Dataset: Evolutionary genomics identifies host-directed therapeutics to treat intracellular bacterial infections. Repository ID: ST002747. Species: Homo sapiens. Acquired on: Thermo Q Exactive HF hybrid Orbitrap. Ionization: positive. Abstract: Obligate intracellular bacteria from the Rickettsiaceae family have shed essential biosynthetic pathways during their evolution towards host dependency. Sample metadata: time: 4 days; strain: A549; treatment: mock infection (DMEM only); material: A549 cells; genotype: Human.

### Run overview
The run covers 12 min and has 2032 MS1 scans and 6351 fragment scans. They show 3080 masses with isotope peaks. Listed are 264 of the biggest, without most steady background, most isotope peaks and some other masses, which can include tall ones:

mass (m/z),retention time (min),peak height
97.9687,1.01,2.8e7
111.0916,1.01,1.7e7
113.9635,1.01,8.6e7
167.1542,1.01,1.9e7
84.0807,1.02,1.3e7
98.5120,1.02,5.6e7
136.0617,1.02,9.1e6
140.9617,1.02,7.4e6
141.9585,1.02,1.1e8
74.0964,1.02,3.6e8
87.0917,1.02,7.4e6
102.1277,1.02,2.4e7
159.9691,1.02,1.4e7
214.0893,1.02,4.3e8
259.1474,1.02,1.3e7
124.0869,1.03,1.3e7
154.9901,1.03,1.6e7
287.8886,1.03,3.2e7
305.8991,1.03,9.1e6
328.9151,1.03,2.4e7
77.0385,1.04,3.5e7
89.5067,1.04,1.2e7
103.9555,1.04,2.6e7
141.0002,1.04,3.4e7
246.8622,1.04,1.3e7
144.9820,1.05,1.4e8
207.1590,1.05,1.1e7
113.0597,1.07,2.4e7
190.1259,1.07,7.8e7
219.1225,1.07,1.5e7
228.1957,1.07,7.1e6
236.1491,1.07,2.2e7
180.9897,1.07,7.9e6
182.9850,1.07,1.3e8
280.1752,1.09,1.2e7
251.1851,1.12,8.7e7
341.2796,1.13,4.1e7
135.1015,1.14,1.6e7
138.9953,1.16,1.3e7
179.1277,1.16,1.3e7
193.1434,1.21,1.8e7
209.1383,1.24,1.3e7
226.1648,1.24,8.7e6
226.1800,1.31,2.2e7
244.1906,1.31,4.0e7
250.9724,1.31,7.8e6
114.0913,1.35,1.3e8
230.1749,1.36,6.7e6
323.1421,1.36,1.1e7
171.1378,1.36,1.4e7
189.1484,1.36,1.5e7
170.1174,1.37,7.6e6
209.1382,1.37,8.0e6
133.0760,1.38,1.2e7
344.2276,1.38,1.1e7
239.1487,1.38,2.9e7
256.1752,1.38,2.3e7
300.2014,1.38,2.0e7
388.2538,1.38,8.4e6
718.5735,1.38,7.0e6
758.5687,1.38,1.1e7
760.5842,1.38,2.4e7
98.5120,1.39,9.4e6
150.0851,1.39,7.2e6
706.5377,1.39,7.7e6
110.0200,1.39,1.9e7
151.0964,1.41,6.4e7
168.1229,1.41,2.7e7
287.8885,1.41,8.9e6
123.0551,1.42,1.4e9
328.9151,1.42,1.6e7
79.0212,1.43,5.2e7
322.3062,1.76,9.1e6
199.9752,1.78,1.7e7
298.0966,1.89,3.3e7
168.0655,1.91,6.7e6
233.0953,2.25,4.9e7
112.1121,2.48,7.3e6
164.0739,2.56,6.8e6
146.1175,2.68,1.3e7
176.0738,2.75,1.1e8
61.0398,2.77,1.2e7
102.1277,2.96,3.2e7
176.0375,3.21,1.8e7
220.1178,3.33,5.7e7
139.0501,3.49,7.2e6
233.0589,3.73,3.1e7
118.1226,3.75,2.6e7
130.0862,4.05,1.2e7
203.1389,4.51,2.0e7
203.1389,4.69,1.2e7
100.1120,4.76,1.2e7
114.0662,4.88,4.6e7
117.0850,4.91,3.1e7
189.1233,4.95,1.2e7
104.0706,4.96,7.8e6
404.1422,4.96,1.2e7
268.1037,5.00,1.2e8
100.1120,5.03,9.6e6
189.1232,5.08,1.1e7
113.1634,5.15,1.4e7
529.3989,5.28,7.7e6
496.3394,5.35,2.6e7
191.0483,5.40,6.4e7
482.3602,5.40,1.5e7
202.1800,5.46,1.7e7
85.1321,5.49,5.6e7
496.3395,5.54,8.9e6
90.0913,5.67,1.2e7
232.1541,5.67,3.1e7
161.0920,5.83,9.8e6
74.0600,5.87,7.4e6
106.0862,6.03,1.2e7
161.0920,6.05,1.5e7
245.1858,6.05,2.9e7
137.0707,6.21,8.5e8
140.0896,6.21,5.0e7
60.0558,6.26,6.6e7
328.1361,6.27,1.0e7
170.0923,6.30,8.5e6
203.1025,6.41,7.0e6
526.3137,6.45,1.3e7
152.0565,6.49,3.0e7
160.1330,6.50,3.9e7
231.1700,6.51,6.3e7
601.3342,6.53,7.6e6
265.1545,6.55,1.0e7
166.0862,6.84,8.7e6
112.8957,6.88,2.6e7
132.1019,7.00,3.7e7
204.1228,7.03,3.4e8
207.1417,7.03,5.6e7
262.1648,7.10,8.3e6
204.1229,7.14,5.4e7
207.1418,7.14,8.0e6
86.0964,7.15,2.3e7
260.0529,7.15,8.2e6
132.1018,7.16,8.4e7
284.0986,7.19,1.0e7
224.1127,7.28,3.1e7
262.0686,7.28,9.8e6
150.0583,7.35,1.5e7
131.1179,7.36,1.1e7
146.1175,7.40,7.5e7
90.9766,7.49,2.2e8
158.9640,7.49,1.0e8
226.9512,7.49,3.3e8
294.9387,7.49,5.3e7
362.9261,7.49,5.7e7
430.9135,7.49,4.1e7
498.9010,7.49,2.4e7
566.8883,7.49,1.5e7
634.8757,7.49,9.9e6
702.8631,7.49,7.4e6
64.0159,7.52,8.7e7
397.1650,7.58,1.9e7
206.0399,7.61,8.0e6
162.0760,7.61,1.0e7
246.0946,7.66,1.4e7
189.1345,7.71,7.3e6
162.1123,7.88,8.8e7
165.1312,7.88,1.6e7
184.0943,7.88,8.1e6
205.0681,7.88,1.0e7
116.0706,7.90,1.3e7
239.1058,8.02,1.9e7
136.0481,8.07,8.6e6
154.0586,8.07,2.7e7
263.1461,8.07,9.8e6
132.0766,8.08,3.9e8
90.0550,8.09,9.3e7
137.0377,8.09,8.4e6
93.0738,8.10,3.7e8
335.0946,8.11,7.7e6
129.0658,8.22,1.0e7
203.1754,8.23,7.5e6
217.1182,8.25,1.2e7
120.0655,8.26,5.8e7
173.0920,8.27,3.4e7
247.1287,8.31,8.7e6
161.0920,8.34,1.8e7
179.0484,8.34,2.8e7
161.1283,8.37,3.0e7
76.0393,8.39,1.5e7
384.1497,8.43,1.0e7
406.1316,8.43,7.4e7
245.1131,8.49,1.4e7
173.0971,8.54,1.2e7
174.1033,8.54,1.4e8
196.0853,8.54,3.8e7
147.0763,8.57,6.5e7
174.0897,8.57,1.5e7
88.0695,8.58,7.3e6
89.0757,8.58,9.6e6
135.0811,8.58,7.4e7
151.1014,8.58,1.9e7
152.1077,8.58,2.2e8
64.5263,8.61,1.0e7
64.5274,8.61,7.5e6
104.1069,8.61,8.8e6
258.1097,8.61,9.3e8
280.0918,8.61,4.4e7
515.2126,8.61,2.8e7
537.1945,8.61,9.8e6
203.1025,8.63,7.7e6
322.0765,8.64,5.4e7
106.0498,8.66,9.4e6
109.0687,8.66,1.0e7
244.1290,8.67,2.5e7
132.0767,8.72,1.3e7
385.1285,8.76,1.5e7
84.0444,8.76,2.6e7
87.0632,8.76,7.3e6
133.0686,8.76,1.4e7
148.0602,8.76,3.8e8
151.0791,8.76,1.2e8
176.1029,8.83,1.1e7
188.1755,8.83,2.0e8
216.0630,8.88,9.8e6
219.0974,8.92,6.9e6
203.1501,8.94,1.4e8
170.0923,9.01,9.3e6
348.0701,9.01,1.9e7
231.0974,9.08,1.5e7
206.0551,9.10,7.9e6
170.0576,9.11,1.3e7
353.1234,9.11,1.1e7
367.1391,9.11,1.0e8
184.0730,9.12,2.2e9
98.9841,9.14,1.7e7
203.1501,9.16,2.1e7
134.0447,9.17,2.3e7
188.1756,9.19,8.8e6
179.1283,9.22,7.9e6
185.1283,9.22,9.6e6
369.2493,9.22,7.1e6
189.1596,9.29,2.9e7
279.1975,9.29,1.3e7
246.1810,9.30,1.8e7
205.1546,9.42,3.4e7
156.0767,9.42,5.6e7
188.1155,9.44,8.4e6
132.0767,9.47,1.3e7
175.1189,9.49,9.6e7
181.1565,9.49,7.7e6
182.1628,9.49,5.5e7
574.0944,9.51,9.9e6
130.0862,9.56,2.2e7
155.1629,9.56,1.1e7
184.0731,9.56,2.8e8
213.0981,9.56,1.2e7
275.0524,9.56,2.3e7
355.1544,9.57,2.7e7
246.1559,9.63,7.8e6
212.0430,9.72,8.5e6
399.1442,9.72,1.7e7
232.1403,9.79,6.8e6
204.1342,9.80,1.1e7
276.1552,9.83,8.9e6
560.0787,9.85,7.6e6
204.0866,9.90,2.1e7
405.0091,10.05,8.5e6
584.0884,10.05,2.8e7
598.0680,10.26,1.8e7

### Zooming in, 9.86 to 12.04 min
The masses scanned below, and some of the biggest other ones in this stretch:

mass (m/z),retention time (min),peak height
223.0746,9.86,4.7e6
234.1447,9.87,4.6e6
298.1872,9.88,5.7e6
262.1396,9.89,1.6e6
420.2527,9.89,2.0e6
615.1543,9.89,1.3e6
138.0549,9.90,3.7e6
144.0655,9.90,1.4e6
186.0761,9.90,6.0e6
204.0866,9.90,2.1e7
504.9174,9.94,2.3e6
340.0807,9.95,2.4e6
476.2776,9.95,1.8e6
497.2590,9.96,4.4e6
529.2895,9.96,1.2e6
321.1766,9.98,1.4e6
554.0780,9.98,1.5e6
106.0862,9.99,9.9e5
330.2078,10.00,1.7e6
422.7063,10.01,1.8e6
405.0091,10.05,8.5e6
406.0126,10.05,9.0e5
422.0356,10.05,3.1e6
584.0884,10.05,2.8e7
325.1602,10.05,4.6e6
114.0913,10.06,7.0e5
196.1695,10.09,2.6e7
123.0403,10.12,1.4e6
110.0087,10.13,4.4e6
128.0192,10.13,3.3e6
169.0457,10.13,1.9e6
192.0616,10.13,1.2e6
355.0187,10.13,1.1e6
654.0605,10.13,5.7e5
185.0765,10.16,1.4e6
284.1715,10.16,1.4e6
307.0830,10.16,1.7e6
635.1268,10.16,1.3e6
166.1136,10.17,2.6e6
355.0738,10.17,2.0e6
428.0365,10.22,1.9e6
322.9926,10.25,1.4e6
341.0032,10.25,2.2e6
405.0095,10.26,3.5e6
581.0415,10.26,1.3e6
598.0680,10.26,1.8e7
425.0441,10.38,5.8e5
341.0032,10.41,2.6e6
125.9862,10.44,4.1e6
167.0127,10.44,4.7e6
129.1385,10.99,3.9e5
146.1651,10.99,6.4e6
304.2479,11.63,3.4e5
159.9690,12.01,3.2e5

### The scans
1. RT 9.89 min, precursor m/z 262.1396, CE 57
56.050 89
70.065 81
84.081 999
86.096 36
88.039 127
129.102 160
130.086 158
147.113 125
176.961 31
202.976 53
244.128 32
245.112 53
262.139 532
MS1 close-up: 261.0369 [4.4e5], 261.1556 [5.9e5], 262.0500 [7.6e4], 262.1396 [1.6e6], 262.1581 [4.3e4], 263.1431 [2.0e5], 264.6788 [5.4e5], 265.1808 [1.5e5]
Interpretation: C10H20N3O5+; most likely C10H19N3O5 as [M+H]+. No structure assigned. (p = 0.99).
Fragment ions:
  56.050 C3H6N+
  70.065 C4H8N+
  84.081 C5H10N+
  88.039 C3H6NO2+
  129.102 C6H13N2O+
  130.086 C6H12NO2+
  147.113 C6H15N2O2+
  245.112 C10H17N2O5+
  262.139 C10H20N3O5+ precursor
Candidates for C10H19N3O5 [M+H]+, with the chance of each:
  Alpha-Aspartyl-lysine, NCCCCC(NC(=O)C(N)CC(=O)O)C(=O)O 8%
  H-Lys-Asp-OH, NCCCCC(N)C(=O)NC(CC(=O)O)C(=O)O 4%
  none of these 88%

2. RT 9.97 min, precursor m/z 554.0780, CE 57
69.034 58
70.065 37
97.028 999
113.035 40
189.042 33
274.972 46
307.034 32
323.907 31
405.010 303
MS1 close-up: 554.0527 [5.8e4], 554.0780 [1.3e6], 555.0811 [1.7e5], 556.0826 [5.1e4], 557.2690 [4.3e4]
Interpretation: Ion formula C14H26N3O16P2+; adduct and structure open. (p = 0.98). Likely class: Pyrimidine nucleotides.
Fragment ions:
  69.034 C4H5O+
  97.028 C5H5O2+
  113.035 C4H5N2O2+
  274.972 C5H9O9P2+
  405.010 C9H15N2O12P2+

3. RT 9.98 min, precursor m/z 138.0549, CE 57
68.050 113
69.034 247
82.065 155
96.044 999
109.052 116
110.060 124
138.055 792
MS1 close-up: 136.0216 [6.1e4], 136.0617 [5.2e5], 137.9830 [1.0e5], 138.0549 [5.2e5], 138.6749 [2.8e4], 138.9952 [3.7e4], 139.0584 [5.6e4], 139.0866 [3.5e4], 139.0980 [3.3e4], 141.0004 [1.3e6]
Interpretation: Ion formula C7H8NO2+; adduct and structure open. May be an in-source fragment. (p = 1.00).
Fragment ions:
  68.050 C4H6N+
  69.034 C4H5O+
  82.065 C5H8N+
  96.044 C5H6NO+
  109.052 C6H7NO+•
  110.060 C6H8NO+
  138.055 C7H8NO2+ precursor

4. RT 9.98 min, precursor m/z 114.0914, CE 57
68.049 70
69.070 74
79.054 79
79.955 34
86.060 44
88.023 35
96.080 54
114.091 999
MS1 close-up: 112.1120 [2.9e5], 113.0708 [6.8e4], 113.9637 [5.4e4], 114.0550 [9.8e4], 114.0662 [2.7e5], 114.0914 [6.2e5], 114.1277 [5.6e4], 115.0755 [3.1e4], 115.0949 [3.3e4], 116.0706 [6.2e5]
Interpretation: Ion formula C6H12NO+; adduct and structure open. (p = 1.00).
Fragment ions:
  68.049 C4H6N+
  69.070 C5H9+
  79.054 C6H7+
  86.060 C4H8NO+
  96.080 C6H10N+
  114.091 C6H12NO+ precursor

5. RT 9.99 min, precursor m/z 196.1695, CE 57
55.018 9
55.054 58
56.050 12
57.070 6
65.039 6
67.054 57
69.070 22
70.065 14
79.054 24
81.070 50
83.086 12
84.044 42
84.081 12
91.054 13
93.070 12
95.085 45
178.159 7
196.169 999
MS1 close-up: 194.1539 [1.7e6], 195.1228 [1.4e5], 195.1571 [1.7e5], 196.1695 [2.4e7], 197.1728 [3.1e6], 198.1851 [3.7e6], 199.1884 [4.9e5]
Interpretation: C12H22NO+; most likely C12H21NO as [M+H]+. No structure assigned. (p = 0.75).
Fragment ions:
  55.018 C3H3O+
  55.054 C4H7+
  56.050 C3H6N+
  57.070 C4H9+
  65.039 C5H5+
  67.054 C5H7+
  69.070 C5H9+
  70.065 C4H8N+
  79.054 C6H7+
  81.070 C6H9+
  83.086 C6H11+
  84.044 C4H6NO+
  84.081 C5H10N+
  91.054 C7H7+
  93.070 C7H9+
  95.085 C7H11+
  178.159 C12H20N+
  196.169 C12H22NO+ precursor
Candidates for C12H21NO [M+H]+, with the chance of each:
  5-[(E)-oct-1-enyl]pyrrolidin-2-one, CCCCCCC=CC1CCC(=O)N1 17%
  none of these 83%

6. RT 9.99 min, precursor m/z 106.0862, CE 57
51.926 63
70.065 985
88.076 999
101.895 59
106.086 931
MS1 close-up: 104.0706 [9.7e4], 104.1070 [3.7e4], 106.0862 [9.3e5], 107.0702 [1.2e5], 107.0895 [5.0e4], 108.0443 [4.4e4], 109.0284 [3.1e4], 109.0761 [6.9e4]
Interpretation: C4H12NO2+; most likely C4H11NO2 as [M+H]+. No structure assigned. (p = 0.92).
Fragment ions:
  70.065 C4H8N+
  88.076 C4H10NO+
  106.086 C4H12NO2+ precursor
Candidates for C4H11NO2 [M+H]+, with the chance of each:
  Diethanolamine, OCCNCCO 6%
  1-[hydroxy(methyl)amino]propan-2-ol, CC(O)CN(C)O 6%
  1-aminobutane-1,3-diol, CC(O)CC(N)O 4%
  1-(methylamino)propane-2,2-diol, CNCC(C)(O)O 3%
  none of these 81%

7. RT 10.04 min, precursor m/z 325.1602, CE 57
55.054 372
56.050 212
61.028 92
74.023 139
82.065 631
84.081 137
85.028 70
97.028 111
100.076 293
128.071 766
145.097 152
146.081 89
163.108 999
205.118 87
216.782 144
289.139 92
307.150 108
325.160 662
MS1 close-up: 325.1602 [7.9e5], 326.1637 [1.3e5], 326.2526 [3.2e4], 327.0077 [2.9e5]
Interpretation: C12H25N2O8+; most likely C12H24N2O8 as [M+H]+. No structure assigned. (p = 0.96).
Fragment ions:
  55.054 C4H7+
  56.050 C3H6N+
  61.028 C2H5O2+
  74.023 C2H4NO2+
  82.065 C5H8N+
  84.081 C5H10N+
  85.028 C4H5O2+
  97.028 C5H5O2+
  100.076 C5H10NO+
  128.071 C6H10NO2+
  145.097 C6H13N2O2+
  146.081 C6H12NO3+
  163.108 C6H15N2O3+
  205.118 C8H17N2O4+
  289.139 C12H21N2O6+
  307.150 C12H23N2O7+
  325.160 C12H25N2O8+ precursor
Candidates for C12H24N2O8 [M+H]+, with the chance of each:
  5-(beta-galactosyloxy)-lysine, NCC(CCC(N)C(=O)O)OC1OC(CO)C(O)C(O)C1O 45%
  none of these 55%

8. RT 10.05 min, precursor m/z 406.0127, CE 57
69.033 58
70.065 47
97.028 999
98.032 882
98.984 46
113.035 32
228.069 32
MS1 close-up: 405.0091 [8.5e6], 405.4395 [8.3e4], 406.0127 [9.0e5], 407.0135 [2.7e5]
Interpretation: [M+H]+ of C9H14N2O12P2; probably Uridine 5'-diphosphate, O=c1ccn(C2OC(COP(=O)(O)OP(=O)(O)O)C(O)C2O)c(=O)[nH]1 or a near isomer. (p = 0.89) Likely class: Pyrimidine nucleotides. What was isolated is the M+1 isotope of that ion.

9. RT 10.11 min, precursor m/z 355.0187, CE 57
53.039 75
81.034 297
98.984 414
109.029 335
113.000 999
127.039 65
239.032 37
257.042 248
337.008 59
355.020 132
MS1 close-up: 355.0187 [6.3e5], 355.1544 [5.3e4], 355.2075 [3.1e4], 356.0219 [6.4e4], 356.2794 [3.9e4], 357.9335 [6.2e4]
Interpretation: Level 3: related to the [M+H]+ ion of Inositol 3,4-bisphosphate, O=P(O)(O)OC1C(O)C(O)C(O)C(O)C1OP(=O)(O)O, with +CH2 (+14.0157 Da). Likely C7H16O12P2, observed as [M+H]+. The formula is firmer than the structure.
Fragment ions:
  81.034 C5H5O+
  98.984 H4O4P+
  109.029 C6H5O2+
  113.000 CH6O4P+
  127.039 C6H7O3+
  257.042 C7H14O8P+
  337.008 C7H15O11P2+
  355.020 C7H17O12P2+ precursor

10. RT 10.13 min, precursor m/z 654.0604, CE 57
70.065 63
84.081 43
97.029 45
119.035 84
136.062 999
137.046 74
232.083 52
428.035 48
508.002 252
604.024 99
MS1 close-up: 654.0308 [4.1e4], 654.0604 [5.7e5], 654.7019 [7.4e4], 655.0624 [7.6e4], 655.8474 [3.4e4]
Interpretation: C16H27N5O17P3+; most likely C16H26N5O17P3 as [M+H]+. No structure assigned. (p = 0.92). Likely class: Purine nucleotides.
Fragment ions:
  70.065 C4H8N+
  84.081 C5H10N+
  97.029 C5H5O2+
  119.035 C5H3N4+
  136.062 C5H6N5+
  137.046 C5H5N4O+
  232.083 C10H10N5O2+
  604.024 C15H21N5O15P3+
Candidates for C16H26N5O17P3 [M+H]+, with the chance of each:
  COC1OC(COP(=O)(O)OP(=O)(O)OCC2OC(n3cnc4c(N)ncnc43)C(OP(=O)(O)O)C2O)C(O)C1O (in silico) 9%
  CC1OC(OP(=O)(O)OP(=O)(O)OCC2OC(n3cnc4c(N)ncnc43)C(O)C2OP(=O)(O)O)C(O)C(O)C1O (in silico) 5%
  CC1OC(OP(=O)(O)OP(=O)(O)OCC2OC(n3cnc4c(N)ncnc43)C(OP(=O)(O)O)C2O)C(O)C(O)C1O (in silico) 5%
  none of these 81%

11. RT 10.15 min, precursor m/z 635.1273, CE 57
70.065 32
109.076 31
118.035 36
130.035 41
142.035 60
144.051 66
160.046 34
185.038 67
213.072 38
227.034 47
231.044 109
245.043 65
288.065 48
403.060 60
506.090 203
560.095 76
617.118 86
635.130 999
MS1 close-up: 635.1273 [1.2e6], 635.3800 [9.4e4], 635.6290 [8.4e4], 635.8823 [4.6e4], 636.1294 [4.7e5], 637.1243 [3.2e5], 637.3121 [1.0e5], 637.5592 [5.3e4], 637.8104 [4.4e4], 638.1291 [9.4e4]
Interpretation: Formula C25H21F3N8O7S ([M+H]+), rings plus double bonds: 18. No structure assigned.
Fragment ions:
  70.065 C4H8N+
  109.076 C6H9N2+
  142.035 C2H8NO6+
  560.095 C23H17F3N7O5S+
  617.118 C25H20F3N8O6S+
  635.130 C25H22F3N8O7S+ precursor

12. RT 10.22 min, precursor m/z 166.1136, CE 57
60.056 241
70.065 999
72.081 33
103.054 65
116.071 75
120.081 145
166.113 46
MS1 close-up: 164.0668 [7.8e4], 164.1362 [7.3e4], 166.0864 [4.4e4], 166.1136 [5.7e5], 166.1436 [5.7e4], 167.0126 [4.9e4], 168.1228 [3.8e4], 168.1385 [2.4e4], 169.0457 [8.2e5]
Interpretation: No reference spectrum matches. No confident formula.

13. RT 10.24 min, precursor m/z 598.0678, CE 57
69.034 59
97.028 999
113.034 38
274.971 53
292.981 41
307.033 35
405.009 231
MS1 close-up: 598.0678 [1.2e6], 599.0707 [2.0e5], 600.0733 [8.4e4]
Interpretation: Ion formula C15H26N3O18P2+; adduct and structure open. (p = 0.98).
Fragment ions:
  69.034 C4H5O+
  97.028 C5H5O2+
  405.009 C9H15N2O12P2+

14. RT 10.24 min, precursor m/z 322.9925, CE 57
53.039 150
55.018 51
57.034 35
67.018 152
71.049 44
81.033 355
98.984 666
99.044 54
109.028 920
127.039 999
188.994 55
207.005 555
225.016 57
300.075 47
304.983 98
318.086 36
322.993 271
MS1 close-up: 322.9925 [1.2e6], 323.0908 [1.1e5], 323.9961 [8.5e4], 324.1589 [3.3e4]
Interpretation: Ion formula C6H13O11P2+; adduct and structure open. (p = 1.00).
Fragment ions:
  53.039 C4H5+
  55.018 C3H3O+
  67.018 C4H3O+
  71.049 C4H7O+
  81.033 C5H5O+
  98.984 H4O4P+
  99.044 C5H7O2+
  109.028 C6H5O2+
  127.039 C6H7O3+
  225.016 C6H10O7P+
  304.983 C6H11O10P2+
  322.993 C6H13O11P2+ precursor

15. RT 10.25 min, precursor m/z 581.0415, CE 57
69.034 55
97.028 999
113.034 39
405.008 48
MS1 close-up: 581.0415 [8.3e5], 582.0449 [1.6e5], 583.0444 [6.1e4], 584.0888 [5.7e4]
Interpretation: [M+H]+ of C15H22N2O18P2; probably Uridine 5'-diphosphoglucuronic acid, O=C(O)C1OC(OP(=O)(O)OP(=O)(O)OCC2OC(n3ccc(=O)[nH]c3=O)C(O)C2O)C(O)C(O)C1O or a near isomer. (p = 0.77). Likely class: Pyrimidine nucleotides.
Fragment ions:
  69.034 C4H5O+
  97.028 C5H5O2+
  405.008 C9H15N2O12P2+

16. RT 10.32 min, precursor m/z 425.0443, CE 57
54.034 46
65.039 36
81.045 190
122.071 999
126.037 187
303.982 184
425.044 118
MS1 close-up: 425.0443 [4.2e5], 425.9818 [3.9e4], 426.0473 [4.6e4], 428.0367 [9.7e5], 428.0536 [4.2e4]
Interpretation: Ion formula C12H19N4O7P2S+; adduct and structure open. (p = 1.00). Likely class: Diazines.
Fragment ions:
  54.034 C3H4N+
  81.045 C4H5N2+
  122.071 C6H8N3+
  126.037 C6H8NS+
  425.044 C12H19N4O7P2S+ precursor

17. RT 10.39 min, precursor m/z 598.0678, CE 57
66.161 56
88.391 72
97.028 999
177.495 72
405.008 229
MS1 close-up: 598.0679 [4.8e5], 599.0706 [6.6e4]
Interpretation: Comes out with scan 15, and the two masses fit one molecule, C15H22N2O18P2, as [M+H]+ there and [M+NH4]+ here. So this ion is probably C15H26N3O18P2+.
Fragment ions:
  97.028 C5H5O2+
  405.008 C13H12NO12P+•

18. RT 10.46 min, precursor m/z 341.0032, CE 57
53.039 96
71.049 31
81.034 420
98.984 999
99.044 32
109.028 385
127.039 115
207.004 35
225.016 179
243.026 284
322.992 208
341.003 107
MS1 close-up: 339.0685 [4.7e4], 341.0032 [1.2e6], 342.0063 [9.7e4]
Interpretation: Ion formula C6H15O12P2+; adduct and structure open. (p = 1.00). Likely class: Organooxygen compounds.
Fragment ions:
  53.039 C4H5+
  81.034 C5H5O+
  98.984 H4O4P+
  109.028 C6H5O2+
  127.039 C6H7O3+
  243.026 C6H12O8P+
  322.992 C6H13O11P2+
  341.003 C6H15O12P2+ precursor

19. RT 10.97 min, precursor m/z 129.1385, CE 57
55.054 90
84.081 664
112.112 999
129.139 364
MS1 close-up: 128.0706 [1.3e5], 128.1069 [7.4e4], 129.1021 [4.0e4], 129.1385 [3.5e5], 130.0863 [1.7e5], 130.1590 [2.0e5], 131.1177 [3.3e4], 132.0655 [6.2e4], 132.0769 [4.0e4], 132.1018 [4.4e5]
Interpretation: C7H17N2+; most likely C7H16N2 as [M+H]+. No structure assigned. (p = 0.97).
Fragment ions:
  55.054 C4H7+
  84.081 C5H10N+
  112.112 C7H14N+
  129.139 C7H17N2+ precursor

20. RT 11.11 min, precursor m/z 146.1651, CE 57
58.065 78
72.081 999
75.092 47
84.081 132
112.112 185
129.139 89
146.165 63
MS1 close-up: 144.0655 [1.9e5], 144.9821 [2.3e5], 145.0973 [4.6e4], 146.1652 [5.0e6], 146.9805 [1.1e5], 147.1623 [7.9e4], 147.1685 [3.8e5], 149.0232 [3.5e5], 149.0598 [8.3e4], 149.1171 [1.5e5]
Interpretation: C7H19N3, seen as [M+H]+. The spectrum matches spermidine, C(N)CCCNCCCN (MSI level 2). Isomers are not excluded.
Fragment ions:
  58.065 C3H8N+
  72.081 C4H10N+ (*CCCCN)
  75.092 C3H11N2+
  129.139 C7H17N2+
  146.165 C7H20N3+ precursor

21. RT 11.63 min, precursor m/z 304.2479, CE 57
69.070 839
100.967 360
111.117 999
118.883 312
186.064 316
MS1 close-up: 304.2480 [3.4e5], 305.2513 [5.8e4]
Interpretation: Ion formula C16H34NO4+; adduct and structure open. (p = 1.00).
Fragment ions:
  69.070 C5H9+
  111.117 C8H15+
Candidates for C16H30O4 [M+NH4]+, with the chance of each:
  2,2,4-Trimethyl-1,3-pentadienol diisobutyrate, CC(C)C(=O)OCC(C)(C)C(OC(=O)C(C)C)C(C)C 44%
  none of these 56%

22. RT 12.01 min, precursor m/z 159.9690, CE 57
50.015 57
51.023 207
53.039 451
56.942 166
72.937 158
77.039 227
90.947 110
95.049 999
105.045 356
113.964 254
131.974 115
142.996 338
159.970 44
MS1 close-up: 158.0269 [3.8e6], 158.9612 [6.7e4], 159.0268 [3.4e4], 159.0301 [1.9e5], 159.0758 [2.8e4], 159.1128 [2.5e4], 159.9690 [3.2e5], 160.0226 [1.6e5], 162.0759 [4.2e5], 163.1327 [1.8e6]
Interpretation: Reads as iron adduct ion (FeC3H6NO3+). This scan alone may not settle the call. (p = 0.95)

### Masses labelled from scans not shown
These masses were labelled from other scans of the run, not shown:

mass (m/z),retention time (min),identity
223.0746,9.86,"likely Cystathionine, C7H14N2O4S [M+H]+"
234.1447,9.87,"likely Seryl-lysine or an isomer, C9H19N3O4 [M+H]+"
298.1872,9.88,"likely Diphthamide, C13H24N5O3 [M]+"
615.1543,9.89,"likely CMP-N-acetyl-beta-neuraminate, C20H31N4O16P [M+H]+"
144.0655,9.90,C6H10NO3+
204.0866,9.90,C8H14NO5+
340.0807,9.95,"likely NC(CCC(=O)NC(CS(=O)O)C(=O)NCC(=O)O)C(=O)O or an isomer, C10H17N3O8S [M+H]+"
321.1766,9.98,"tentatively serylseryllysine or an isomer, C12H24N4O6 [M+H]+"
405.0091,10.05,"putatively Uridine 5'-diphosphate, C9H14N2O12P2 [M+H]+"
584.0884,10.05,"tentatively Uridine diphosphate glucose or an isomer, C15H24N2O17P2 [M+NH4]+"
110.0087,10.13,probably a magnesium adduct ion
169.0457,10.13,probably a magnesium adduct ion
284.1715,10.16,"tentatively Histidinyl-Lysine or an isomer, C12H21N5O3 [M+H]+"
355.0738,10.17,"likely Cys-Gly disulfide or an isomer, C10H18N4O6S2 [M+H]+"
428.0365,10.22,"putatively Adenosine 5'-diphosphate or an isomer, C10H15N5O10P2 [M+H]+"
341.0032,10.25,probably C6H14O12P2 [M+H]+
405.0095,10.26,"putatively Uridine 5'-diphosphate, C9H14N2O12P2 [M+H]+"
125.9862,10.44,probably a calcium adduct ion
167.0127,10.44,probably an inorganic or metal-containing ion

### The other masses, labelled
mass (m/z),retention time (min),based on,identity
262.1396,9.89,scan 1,probably C10H19N3O5 [M+H]+
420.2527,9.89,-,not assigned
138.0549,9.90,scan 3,C7H8NO2+
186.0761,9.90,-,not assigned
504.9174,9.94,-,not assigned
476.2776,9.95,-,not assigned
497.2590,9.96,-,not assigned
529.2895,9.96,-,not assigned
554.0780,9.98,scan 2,C14H26N3O16P2+
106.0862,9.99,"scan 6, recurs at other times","probably C4H11NO2 [M+H]+ (perhaps background, or a peak's tail)"
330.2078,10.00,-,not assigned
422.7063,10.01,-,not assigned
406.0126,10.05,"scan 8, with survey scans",probably an isotope peak of 405.0091
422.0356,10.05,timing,probably [M+NH4]+ of the molecule that gives 405.0091 (putatively Uridine 5'-diphosphate)
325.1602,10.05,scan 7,probably C12H24N2O8 [M+H]+
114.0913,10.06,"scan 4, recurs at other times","C6H12NO+ (perhaps background, or a peak's tail)"
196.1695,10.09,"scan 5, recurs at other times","probably C12H21NO [M+H]+ (perhaps background, or a peak's tail)"
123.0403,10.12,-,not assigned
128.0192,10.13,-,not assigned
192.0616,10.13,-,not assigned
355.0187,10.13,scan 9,probably C7H16O12P2 [M+H]+
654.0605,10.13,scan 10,probably C16H26N5O17P3 [M+H]+
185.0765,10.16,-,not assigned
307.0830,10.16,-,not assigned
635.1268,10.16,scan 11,probably C25H21F3N8O7S [M+H]+
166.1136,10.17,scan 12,not assigned
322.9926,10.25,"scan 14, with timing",probably [M+H-H2O]+ of the molecule that gives 341.0032 (C6H14O12P2)
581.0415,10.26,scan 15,"likely Uridine 5'-diphosphoglucuronic acid or an isomer, C15H22N2O18P2 [M+H]+"
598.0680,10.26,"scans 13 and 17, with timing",probably [M+NH4]+ of the molecule that gives 581.0415 (likely Uridine 5'-diphosphoglucuronic acid or an isomer)
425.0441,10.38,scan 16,C12H19N4O7P2S+
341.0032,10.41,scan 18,C6H15O12P2+
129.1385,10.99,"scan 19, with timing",probably [M+H-NH3]+ of the molecule that gives 146.1651 (putatively spermidine)
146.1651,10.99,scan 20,"putatively spermidine, C7H19N3 [M+H]+"
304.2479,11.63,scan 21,C16H34NO4+
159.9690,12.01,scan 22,probably an iron adduct ion

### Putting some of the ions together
- At 10.05 min, 2 masses probably come from one molecule, putatively Uridine 5'-diphosphate (C9H14N2O12P2): 405.0091 [M+H]+ and 422.0356 [M+NH4]+.
- At 10.25 min, 2 masses probably come from one molecule, C6H14O12P2: 341.0032 [M+H]+ and 322.9926 [M+H-H2O]+.
- At 10.26 min, 2 masses probably come from one molecule, likely Uridine 5'-diphosphoglucuronic acid or an isomer (C15H22N2O18P2): 581.0415 [M+H]+ and 598.0680 [M+NH4]+.
- At 10.99 min, 2 masses probably come from one molecule, putatively spermidine (C7H19N3): 146.1651 [M+H]+ and 129.1385 [M+H-NH3]+.